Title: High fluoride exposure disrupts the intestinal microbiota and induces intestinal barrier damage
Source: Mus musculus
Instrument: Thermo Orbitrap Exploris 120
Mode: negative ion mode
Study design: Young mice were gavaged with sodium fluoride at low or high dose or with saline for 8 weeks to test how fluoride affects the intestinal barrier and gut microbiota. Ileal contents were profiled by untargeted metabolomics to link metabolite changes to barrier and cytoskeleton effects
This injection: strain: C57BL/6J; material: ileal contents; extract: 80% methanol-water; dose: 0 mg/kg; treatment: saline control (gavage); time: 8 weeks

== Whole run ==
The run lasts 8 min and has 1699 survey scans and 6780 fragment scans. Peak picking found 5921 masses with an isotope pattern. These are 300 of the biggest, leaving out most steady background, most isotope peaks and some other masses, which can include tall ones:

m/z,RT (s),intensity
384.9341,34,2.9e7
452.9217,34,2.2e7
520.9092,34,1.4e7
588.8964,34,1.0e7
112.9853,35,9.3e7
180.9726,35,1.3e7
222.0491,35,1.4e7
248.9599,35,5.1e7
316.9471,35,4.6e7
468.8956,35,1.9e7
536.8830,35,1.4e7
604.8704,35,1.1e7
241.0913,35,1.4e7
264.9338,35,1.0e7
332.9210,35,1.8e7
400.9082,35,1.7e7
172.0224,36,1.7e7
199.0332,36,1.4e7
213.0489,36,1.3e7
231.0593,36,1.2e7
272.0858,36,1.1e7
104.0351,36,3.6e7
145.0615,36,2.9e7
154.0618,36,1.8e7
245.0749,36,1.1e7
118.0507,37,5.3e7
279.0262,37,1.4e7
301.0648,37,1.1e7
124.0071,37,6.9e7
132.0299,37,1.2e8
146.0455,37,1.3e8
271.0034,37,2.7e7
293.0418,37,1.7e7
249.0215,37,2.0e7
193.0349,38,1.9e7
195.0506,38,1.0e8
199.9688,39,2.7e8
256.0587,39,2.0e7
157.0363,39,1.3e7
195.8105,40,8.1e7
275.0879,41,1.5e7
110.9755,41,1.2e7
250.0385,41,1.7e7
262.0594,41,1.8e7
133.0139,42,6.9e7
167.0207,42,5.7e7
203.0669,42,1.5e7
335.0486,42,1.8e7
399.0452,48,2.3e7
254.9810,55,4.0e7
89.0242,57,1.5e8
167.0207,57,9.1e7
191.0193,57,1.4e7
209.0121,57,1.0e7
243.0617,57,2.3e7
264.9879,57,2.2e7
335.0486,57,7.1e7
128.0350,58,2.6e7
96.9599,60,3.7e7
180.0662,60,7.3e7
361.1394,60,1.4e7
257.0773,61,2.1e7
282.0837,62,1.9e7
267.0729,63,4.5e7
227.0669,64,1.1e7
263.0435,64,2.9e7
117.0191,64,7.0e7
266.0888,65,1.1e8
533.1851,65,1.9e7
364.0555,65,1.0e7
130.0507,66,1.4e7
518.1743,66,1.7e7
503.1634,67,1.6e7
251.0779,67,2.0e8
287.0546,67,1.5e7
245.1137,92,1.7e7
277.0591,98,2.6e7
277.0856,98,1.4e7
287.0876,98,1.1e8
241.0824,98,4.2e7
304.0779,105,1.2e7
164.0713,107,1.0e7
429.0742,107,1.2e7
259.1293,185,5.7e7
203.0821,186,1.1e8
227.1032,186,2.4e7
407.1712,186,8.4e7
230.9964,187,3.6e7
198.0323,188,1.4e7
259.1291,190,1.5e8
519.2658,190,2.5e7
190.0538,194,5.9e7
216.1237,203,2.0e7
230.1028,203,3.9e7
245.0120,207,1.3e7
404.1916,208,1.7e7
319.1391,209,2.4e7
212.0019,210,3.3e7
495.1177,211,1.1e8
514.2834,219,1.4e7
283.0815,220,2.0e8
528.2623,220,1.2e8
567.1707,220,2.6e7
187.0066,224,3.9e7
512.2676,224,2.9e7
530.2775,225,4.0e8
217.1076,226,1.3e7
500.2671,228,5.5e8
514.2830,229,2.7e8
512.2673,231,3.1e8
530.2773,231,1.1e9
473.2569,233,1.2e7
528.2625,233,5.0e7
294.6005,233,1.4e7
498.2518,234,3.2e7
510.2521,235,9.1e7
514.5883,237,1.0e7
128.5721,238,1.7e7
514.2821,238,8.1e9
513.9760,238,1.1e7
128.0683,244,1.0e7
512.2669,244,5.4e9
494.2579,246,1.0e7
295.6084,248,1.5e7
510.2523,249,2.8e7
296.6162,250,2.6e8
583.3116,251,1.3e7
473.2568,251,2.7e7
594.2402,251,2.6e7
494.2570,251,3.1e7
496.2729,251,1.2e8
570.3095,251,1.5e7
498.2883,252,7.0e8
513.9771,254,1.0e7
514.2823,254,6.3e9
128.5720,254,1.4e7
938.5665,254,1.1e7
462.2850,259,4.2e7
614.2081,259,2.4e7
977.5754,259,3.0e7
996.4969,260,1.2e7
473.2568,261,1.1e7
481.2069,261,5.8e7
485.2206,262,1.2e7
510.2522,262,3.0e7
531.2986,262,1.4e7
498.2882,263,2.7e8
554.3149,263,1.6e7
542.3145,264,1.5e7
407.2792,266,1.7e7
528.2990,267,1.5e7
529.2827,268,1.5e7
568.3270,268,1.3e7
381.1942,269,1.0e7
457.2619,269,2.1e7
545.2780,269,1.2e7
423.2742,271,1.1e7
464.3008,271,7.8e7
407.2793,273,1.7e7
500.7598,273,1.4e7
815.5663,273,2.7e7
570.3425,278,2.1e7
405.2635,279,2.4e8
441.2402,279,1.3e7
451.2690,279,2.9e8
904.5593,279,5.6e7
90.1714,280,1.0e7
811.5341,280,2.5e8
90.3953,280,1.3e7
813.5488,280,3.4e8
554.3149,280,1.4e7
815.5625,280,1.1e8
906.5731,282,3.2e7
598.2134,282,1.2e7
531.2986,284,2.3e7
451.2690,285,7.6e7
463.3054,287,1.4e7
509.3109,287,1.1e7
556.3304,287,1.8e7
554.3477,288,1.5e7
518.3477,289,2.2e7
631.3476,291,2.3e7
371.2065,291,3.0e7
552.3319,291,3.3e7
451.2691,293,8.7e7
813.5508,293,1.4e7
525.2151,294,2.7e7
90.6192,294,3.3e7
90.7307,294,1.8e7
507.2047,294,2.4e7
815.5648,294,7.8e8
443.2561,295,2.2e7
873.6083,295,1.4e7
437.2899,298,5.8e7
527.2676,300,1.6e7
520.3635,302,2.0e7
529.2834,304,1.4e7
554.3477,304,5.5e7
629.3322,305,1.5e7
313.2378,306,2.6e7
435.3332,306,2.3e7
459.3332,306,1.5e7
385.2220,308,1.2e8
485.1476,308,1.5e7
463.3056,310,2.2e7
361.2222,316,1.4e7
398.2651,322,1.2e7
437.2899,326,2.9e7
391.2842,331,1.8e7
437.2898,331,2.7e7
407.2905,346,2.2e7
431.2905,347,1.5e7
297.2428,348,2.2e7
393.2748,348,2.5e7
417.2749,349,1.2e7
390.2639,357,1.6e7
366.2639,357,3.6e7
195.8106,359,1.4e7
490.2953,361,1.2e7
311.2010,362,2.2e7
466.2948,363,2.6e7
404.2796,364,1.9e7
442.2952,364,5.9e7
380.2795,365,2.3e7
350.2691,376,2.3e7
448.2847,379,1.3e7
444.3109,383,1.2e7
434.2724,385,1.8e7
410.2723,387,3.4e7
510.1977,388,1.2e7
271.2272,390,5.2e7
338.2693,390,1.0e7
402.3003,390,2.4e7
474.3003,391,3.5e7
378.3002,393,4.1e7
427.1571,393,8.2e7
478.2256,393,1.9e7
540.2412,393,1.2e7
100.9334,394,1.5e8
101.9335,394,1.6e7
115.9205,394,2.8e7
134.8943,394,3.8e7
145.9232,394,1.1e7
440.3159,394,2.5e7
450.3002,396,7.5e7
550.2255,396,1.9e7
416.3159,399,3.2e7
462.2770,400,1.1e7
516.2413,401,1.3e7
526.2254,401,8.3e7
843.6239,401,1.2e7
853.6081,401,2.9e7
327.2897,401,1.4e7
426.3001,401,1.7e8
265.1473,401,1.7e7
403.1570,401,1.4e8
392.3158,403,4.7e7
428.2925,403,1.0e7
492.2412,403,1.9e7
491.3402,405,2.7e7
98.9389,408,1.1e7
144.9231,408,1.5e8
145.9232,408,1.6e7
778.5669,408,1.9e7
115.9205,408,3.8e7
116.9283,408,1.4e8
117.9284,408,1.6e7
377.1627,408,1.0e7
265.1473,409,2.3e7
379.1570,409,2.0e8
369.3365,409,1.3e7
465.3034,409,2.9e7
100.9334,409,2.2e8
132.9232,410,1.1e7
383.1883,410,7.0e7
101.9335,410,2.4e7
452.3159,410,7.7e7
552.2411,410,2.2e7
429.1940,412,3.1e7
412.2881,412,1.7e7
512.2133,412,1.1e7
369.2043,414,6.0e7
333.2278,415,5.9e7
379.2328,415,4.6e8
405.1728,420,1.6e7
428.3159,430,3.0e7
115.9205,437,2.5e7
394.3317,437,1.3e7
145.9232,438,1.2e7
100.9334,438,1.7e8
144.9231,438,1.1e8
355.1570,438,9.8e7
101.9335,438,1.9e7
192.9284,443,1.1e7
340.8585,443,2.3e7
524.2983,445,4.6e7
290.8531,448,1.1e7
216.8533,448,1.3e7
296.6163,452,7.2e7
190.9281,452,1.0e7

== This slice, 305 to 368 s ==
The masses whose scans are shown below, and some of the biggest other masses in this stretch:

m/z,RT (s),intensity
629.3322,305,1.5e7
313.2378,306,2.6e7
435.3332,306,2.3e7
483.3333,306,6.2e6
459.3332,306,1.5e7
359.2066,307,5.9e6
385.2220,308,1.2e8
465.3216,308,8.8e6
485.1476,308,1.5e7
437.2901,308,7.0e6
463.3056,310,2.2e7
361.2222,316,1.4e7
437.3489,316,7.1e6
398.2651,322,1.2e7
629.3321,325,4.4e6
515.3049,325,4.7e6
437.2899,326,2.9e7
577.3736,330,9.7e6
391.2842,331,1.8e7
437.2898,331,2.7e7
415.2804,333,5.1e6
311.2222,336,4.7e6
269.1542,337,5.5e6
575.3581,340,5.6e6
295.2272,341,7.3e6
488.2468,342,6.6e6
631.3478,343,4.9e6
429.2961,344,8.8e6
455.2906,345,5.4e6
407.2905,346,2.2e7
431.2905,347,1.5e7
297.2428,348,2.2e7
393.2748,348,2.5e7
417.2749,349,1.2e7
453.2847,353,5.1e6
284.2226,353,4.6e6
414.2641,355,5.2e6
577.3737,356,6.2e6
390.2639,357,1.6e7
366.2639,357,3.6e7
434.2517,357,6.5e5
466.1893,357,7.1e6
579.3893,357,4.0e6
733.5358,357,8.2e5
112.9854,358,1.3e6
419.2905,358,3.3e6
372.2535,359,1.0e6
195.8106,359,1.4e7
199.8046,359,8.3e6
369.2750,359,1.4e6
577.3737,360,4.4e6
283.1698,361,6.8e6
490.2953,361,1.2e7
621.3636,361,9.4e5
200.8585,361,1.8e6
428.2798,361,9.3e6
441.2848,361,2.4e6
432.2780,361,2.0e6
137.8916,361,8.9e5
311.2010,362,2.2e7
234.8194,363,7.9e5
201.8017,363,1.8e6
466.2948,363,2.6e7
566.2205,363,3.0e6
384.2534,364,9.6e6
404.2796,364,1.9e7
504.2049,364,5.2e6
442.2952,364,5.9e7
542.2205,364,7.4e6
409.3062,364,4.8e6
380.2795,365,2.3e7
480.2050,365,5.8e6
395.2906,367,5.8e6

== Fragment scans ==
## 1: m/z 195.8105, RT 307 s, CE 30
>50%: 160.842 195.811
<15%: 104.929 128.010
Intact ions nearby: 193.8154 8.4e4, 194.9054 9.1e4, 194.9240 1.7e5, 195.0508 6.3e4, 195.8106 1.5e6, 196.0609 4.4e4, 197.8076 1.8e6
Reads as inorganic or metal-containing ion.

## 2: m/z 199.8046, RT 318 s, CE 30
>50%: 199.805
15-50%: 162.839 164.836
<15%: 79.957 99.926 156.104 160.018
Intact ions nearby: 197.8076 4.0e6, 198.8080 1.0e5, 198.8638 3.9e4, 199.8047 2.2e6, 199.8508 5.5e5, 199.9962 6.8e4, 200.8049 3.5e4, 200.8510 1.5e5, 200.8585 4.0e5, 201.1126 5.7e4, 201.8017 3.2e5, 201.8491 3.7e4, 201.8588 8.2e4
Reads as inorganic or metal-containing ion. A better scan would help confirm this.

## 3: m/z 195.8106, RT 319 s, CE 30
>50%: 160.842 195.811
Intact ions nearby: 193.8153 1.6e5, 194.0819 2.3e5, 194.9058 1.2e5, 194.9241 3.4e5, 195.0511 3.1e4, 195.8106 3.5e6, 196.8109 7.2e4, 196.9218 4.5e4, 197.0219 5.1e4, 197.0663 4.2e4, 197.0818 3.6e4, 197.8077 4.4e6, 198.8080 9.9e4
Reads as inorganic or metal-containing ion. A better scan would help confirm this.

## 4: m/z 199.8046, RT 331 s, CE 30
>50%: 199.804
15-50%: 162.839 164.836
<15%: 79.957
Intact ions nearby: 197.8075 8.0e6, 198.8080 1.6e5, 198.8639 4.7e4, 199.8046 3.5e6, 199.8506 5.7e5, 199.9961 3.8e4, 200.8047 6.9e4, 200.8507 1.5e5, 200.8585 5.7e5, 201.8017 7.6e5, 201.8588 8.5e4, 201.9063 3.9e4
Reads as inorganic or metal-containing ion. A better scan would help confirm this.

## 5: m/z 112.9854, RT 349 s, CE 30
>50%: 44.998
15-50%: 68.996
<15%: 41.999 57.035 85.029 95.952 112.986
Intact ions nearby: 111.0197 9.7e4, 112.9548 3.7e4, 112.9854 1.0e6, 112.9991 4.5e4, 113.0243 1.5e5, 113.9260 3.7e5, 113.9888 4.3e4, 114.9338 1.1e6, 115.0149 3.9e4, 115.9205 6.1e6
The ion is C2F3O2-. Some main peaks are unassigned, so the spectrum may be mixed.

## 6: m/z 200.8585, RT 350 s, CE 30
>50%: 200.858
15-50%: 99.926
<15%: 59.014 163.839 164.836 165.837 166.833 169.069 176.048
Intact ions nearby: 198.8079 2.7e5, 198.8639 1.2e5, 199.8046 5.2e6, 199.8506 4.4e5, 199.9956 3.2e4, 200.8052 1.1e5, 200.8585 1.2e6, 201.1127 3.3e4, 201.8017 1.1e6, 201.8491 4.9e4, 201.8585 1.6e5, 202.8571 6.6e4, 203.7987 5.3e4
Reads as inorganic or metal-containing ion.

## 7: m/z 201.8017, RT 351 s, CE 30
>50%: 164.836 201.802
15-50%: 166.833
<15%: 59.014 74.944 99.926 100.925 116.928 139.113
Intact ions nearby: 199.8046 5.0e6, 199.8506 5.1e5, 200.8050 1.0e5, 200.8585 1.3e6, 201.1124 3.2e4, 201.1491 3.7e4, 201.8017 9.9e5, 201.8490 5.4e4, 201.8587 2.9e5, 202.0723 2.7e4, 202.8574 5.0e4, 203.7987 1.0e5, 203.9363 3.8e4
Reads as inorganic or metal-containing ion.

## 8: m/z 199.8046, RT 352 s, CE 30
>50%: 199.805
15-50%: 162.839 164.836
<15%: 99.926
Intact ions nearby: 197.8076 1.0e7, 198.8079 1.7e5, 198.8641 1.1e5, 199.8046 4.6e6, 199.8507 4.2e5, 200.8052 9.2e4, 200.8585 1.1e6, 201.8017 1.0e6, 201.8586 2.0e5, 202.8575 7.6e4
Reads as inorganic or metal-containing ion. A better scan would help confirm this.

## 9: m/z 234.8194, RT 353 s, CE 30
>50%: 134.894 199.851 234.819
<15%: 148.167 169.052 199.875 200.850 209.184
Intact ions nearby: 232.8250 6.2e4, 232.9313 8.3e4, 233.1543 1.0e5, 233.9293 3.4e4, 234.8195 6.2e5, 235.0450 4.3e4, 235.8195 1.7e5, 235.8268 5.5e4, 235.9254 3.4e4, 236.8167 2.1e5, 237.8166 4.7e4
Reads as inorganic or metal-containing ion.

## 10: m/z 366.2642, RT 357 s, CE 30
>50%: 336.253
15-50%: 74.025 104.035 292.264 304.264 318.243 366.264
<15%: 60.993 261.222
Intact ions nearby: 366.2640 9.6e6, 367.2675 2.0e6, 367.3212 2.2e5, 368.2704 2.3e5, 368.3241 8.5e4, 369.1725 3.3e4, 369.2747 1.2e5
The ion is C21H36NO4-. Class: Carboxylic acids and derivatives.
Fragment ions: 74.025: C2H4NO2- | 104.035: C3H6NO3- | 261.222: C18H29O- | 292.264: C19H34NO- loss of C2H2O3 | 304.264: C20H34NO- loss of CH2O3 | 318.243: C20H32NO2- loss of CH4O2 | 336.253: C20H34NO3- loss of CH2O | 366.264: C21H36NO4- precursor

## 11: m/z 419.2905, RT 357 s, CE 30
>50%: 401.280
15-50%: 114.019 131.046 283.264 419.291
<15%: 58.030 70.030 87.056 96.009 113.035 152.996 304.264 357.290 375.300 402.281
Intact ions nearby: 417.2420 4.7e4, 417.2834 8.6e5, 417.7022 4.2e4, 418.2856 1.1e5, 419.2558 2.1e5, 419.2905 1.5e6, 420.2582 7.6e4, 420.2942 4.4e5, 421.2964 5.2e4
Ion C24H39N2O4-, likely [M-H]- of C24H40N2O4; structure open. Class: Carboxylic acids and derivatives.
Fragment ions: 58.030: C2H4NO- | 70.030: C3H4NO- | 96.009: C4H2NO2- | 113.035: C4H5N2O2- | 114.019: C4H4NO3- | 131.046: C4H7N2O3- | 283.264: C18H35O2- | 304.264: C20H34NO- | 401.280: C24H37N2O3- loss of H2O | 419.291: C24H39N2O4- precursor

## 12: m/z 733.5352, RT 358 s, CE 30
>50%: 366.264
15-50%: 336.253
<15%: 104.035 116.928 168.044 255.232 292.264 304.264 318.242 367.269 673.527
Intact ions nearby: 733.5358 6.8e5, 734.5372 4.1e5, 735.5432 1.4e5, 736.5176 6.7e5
Appears at about the same time as scan 10, and together they fit one molecule, C21H37NO4, as [M-H]- there and [2M-H]- here. So this ion is probably C42H73N2O8-.
Fragment ions: 104.035: C3H6NO3- | 292.264: C19H34NO- | 304.264: C20H34NO- | 318.242: C20H32NO2- | 336.253: C20H34NO3- | 366.264: C21H36NO4- | 673.527: C41H71NO6-•

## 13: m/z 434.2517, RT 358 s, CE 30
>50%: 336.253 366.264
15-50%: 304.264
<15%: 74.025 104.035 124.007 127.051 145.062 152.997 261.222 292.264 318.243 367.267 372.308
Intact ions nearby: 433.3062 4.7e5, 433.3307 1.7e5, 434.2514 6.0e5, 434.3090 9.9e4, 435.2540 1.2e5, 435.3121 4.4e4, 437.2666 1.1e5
Comes out with scan 10, and the two masses fit one molecule, C21H37NO4, as [M-H]- there and [M-H+HCOONa]- here. Tentatively the lipid FA 18:2 amide of serine (C21H37NO4, [M-H+HCOONa]-). This ion alone may not settle the call.
Fragment ions: 74.025: C2H4NO2- | 104.035: C3H6NO3- | 292.264: C19H34NO- | 304.264: C20H34NO- | 318.243: C20H32NO2- | 336.253: C20H34NO3- loss of C2H3NaO3 | 366.264: C21H36NO4- loss of CHNaO2

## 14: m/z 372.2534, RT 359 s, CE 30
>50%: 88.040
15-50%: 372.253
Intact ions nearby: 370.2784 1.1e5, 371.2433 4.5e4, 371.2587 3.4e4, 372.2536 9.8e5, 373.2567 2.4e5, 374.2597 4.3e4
Tentatively the lipid FA 20:4 amide of serine (C23H37NO4, [M-H-H2O]-). This ion alone may not settle the call.
Fragment ions: 88.040: C3H6NO2- | 372.253: C23H34NO3- precursor

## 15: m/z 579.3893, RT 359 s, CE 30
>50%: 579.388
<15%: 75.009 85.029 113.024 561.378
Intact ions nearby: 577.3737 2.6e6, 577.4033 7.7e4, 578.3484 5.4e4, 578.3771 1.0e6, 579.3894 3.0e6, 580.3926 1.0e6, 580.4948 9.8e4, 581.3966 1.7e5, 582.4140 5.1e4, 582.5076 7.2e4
Ion C33H55O8-, likely [M-H]- of C33H56O8; structure open. Class: Steroids and steroid derivatives.
Fragment ions: 75.009: C2H3O3- | 85.029: C4H5O2- | 113.024: C5H5O3- | 561.378: C33H53O7- loss of H2O | 579.388: C33H55O8- precursor

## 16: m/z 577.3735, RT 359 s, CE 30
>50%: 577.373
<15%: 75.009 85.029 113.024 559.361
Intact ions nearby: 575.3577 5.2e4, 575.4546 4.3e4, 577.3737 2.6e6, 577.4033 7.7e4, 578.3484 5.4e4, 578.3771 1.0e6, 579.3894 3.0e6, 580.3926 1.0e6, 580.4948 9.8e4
Ion C33H53O8-, likely [M-H]- of C33H54O8; structure open. Class: Steroids and steroid derivatives.
Fragment ions: 75.009: C2H3O3- | 85.029: C4H5O2- | 113.024: C5H5O3- | 577.373: C33H53O8- precursor
Structure candidates for C33H54O8 [M-H]-, most likely first: CC(C)CC(=O)CC(C)C1CCC2C3CCC4CC(OC5OC(C(=O)O)C(O)C(O)C5O)CCC4(C)C3CCC12C: 5% | CC(CCCC(C)(C)O)C1CCC2C3CC=C4CC(OC5OC(C(=O)O)C(O)C(O)C5O)CCC4(C)C3CCC12C (in silico): 5% | other: 90%

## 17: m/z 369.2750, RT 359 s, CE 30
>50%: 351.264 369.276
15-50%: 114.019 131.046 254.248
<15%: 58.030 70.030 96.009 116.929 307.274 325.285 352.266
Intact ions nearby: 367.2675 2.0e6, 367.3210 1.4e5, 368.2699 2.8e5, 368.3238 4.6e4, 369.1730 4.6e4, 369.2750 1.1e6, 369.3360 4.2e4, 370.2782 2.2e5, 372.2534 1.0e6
The ion is C20H37N2O4-. Class: Carboxylic acids and derivatives.
Fragment ions: 70.030: C3H4NO- | 96.009: C4H2NO2- | 114.019: C4H4NO3- | 131.046: C4H7N2O3- | 254.248: C16H32NO- | 325.285: C19H37N2O2- loss of CO2 | 351.264: C20H35N2O3- loss of H2O | 369.276: C20H37N2O4- precursor

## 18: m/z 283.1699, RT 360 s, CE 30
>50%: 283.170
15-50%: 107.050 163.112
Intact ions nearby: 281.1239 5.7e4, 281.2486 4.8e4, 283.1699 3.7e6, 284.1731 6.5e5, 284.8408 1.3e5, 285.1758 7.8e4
Ion C19H23O2-, likely [M-H]- of C19H24O2; structure open. Class: Benzene and substituted derivatives.
Fragment ions: 107.050: C7H7O- | 163.112: C11H15O- | 283.170: C19H23O2- precursor
Structure candidates for C19H24O2 [M-H]-, most likely first: Cc1ccc(O)c(Cc2cc(C)cc(C(C)(C)C)c2O)c1: 47% | other: 53%

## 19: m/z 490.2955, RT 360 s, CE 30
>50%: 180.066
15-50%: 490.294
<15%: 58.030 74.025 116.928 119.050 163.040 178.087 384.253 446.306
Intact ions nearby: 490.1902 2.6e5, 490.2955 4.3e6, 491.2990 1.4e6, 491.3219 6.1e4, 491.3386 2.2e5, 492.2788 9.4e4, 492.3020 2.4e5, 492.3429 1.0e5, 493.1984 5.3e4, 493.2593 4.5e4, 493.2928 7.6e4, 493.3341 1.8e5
Ion C31H40NO4-, likely [M-H]- of C31H41NO4; structure open. Class: Carboxylic acids and derivatives.
Fragment ions: 74.025: C2H4NO2- | 163.040: C9H7O3- | 178.087: C10H12NO2- | 180.066: C9H10NO3- | 384.253: C24H34NO3- | 446.306: C30H40NO2- loss of CO2 | 490.294: C31H40NO4- precursor

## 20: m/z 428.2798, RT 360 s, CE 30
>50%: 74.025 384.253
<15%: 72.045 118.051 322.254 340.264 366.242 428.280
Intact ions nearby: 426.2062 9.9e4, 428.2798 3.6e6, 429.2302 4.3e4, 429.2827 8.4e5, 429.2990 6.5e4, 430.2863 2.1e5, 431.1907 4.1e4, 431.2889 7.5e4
Ion C26H38NO4-, likely [M-H]- of C26H39NO4; structure open. Class: Carboxylic acids and derivatives.
Fragment ions: 72.045: C3H6NO- | 74.025: C2H4NO2- | 118.051: C4H8NO3- | 366.242: C24H32NO2- loss of C2H6O2 | 384.253: C24H34NO3- loss of C2H4O | 428.280: C26H38NO4- precursor

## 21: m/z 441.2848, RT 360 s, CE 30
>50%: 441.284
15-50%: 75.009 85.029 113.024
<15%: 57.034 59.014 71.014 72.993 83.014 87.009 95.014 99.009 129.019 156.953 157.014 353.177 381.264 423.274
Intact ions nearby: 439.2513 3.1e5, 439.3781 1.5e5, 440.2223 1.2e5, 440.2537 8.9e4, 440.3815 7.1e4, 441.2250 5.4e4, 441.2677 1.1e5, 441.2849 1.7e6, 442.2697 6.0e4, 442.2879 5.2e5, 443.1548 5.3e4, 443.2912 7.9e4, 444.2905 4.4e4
Ion C24H41O7-, likely [M-H]- of C24H42O7; structure open.
Fragment ions: 57.034: C3H5O- | 59.014: C2H3O2- | 71.014: C3H3O2- | 75.009: C2H3O3- | 83.014: C4H3O2- | 85.029: C4H5O2- | 95.014: C5H3O2- | 113.024: C5H5O3- | 129.019: C5H5O4- | 157.014: C6H5O5- | 381.264: C22H37O5- loss of C2H4O2 | 423.274: C24H39O6- loss of H2O | 441.284: C24H41O7- precursor
Structure candidates for C24H42O7 [M-H]-, most likely first: CCCCCC=CCC=CCCCCCCCCOC1OC(C(=O)O)C(O)C(O)C1O: 12% | other: 88%

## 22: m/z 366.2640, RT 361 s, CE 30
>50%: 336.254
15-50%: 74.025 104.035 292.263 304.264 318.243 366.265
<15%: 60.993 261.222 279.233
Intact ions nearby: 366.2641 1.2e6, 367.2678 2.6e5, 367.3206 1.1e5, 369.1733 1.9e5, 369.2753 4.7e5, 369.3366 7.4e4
Comes out with scan 13, and together they fit one molecule, C21H37NO4, as [M-H+HCOONa]- there and [M-H]- here. So this ion is probably C21H36NO4-.
Fragment ions: 60.993: CHO3- | 74.025: C2H4NO2- | 104.035: C3H6NO3- | 261.222: C18H29O- | 292.263: C19H34NO- loss of C2H2O3 | 304.264: C20H34NO- loss of CH2O3 | 318.243: C20H32NO2- loss of CH4O2 | 336.254: C20H34NO3- loss of CH2O | 366.265: C21H36NO4- precursor

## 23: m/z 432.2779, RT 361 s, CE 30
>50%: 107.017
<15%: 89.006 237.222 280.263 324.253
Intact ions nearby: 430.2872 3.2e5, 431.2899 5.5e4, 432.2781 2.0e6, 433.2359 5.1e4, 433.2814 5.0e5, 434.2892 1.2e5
Ion C22H42NO5S-, likely [M-H]- of C22H43NO5S; structure open.
Fragment ions: 89.006: C3H5OS- | 107.017: C3H7O2S- | 324.253: C19H34NO3-
Structure candidates for C22H43NO5S [M-H]-, most likely first: CCCCCCCCCCCCCCCC(=O)NC(CSCC(O)CO)C(=O)O: 49% | CCCCCCCCCCCCCCCC(=O)NC(CSC(CO)CO)C(=O)O: 6% | other: 45%

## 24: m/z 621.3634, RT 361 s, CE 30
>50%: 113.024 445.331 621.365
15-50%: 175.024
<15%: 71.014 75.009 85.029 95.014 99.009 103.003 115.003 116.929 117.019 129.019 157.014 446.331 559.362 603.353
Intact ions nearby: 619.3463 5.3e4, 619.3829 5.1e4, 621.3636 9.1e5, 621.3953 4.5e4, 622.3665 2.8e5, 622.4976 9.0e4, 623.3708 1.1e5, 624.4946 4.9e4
The ion is C34H53O10-.
Fragment ions: 71.014: C3H3O2- | 75.009: C2H3O3- | 85.029: C4H5O2- | 99.009: C4H3O3- | 103.003: C3H3O4- | 113.024: C5H5O3- | 157.014: C6H5O5- | 175.024: C6H7O6- | 445.331: C28H45O4- | 559.362: C33H51O7- loss of CH2O3 | 621.365: C34H53O10- precursor

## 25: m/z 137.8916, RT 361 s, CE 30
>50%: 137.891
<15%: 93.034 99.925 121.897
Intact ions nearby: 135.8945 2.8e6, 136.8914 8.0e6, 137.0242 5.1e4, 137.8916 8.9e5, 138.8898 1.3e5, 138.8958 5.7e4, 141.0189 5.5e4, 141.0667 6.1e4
Reads as inorganic or metal-containing ion. A better scan would help confirm this.

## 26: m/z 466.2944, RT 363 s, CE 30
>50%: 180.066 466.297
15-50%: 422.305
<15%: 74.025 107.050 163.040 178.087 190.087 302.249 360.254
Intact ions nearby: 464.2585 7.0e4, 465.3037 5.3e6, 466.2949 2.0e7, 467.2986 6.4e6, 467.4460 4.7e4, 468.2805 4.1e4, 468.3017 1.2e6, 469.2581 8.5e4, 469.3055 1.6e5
Tentatively the lipid FA 20:4 amide of tyrosine (C29H41NO4, [M-H]-).
Fragment ions: 163.040: C9H7O3- | 178.087: C10H12NO2- | 180.066: C9H10NO3- | 360.254: C22H34NO3- | 422.305: C28H40NO2- loss of CO2 | 466.297: C29H40NO4- precursor

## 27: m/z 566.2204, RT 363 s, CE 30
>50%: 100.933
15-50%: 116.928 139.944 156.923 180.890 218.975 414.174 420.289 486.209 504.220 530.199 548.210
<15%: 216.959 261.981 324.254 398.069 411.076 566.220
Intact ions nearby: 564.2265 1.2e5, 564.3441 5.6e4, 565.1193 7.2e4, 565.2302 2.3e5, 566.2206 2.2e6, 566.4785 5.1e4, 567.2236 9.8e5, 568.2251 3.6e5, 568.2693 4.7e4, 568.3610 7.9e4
Precursor loses H2O to 548.210, 2 H2O to 530.199.

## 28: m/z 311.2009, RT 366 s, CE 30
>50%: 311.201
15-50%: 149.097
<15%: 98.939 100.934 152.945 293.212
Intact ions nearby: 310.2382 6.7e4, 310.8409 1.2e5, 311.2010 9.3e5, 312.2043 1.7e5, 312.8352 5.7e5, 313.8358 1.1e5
Ion C21H27O2-, likely [M-H]- of C21H28O2; structure open. Class: Benzene and substituted derivatives.
Fragment ions: 149.097: C10H13O- | 311.201: C21H27O2- precursor
Structure candidates for C21H28O2 [M-H]-, most likely first: 2-[(3,5-diethyl-2-hydroxyphenyl)methyl]-4,6-diethylphenol, CCc1cc(CC)c(O)c(Cc2cc(CC)cc(CC)c2O)c1: 10% | 4-tert-butyl-2-[(5-tert-butyl-2-hydroxyphenyl)methyl]phenol, CC(C)(C)c1ccc(O)c(Cc2cc(C(C)(C)C)ccc2O)c1: 7% | 2-tert-butyl-6-[(3-tert-butyl-2-hydroxyphenyl)methyl]phenol, CC(C)(C)c1cccc(Cc2cccc(C(C)(C)C)c2O)c1O: 5% | 2-tert-butyl-4-[(3-tert-butyl-4-hydroxyphenyl)methyl]phenol, CC(C)(C)c1cc(Cc2ccc(O)c(C(C)(C)C)c2)ccc1O: 4% | Cc1cc(O)c(C(C)C)cc1Cc1cc(C(C)C)c(O)cc1C: 4% | other: 70%

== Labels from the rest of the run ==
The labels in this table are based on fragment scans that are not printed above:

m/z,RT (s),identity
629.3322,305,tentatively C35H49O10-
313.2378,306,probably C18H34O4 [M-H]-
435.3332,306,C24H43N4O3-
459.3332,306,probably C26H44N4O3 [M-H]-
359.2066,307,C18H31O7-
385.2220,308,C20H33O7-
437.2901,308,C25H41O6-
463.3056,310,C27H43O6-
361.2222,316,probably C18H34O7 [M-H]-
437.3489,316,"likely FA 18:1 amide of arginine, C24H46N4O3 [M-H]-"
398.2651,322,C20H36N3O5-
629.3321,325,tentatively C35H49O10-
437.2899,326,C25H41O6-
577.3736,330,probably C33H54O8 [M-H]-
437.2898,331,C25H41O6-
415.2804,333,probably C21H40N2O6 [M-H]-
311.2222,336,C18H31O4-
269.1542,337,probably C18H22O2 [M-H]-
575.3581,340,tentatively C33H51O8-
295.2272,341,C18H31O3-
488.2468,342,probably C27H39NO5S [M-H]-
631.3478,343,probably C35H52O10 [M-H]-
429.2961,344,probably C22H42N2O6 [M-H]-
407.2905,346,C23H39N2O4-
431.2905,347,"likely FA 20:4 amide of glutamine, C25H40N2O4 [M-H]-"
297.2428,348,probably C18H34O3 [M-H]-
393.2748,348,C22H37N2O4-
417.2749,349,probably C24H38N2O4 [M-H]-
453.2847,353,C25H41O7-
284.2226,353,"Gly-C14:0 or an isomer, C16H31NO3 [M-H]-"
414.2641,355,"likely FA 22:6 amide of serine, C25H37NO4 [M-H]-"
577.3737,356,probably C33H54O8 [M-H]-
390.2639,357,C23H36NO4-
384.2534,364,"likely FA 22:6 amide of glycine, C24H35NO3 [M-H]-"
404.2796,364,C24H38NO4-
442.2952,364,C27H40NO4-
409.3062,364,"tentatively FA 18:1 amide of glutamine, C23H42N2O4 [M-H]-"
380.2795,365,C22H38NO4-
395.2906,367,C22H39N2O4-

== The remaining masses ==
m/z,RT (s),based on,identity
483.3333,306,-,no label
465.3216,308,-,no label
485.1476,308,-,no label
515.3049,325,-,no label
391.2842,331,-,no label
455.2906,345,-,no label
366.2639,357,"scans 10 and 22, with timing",probably [M-H]- of the molecule that gives 434.2517 (tentatively FA 18:2 amide of serine)
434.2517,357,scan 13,"tentatively FA 18:2 amide of serine, C21H37NO4 [M-H+HCOONa]-"
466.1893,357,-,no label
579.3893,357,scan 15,probably C33H56O8 [M-H]-
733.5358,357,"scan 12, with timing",probably [2M-H]- of the molecule that gives 434.2517 (tentatively FA 18:2 amide of serine)
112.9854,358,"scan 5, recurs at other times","probably C2F3O2- (the spectrum may be mixed) (perhaps background, or a peak's tail)"
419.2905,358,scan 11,probably C24H40N2O4 [M-H]-
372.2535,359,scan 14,"tentatively FA 20:4 amide of serine, C23H37NO4 [M-H-H2O]-"
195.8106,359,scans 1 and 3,probably an inorganic or metal-containing ion
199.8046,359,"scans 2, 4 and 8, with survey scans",probably an isotope peak of 197.8076
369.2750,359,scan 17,C20H37N2O4-
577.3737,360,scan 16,probably C33H54O8 [M-H]-
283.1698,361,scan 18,probably C19H24O2 [M-H]-
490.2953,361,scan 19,probably C31H41NO4 [M-H]-
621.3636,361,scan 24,C34H53O10-
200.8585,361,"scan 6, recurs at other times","probably an inorganic or metal-containing ion (perhaps background, or a peak's tail)"
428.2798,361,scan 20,probably C26H39NO4 [M-H]-
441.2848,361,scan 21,probably C24H42O7 [M-H]-
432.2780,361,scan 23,probably C22H43NO5S [M-H]-
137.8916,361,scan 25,probably an inorganic or metal-containing ion
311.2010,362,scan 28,probably C21H28O2 [M-H]-
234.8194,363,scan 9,probably an inorganic or metal-containing ion
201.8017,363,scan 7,probably an inorganic or metal-containing ion
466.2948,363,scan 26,"tentatively FA 20:4 amide of tyrosine, C29H41NO4 [M-H]-"
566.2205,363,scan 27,no label
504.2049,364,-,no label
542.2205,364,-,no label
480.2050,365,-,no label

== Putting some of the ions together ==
- At 357 s, 3 masses probably come from one molecule, tentatively FA 18:2 amide of serine (C21H37NO4): 434.2517 [M-H+HCOONa]-, 366.2639 [M-H]- and 733.5358 [2M-H]-.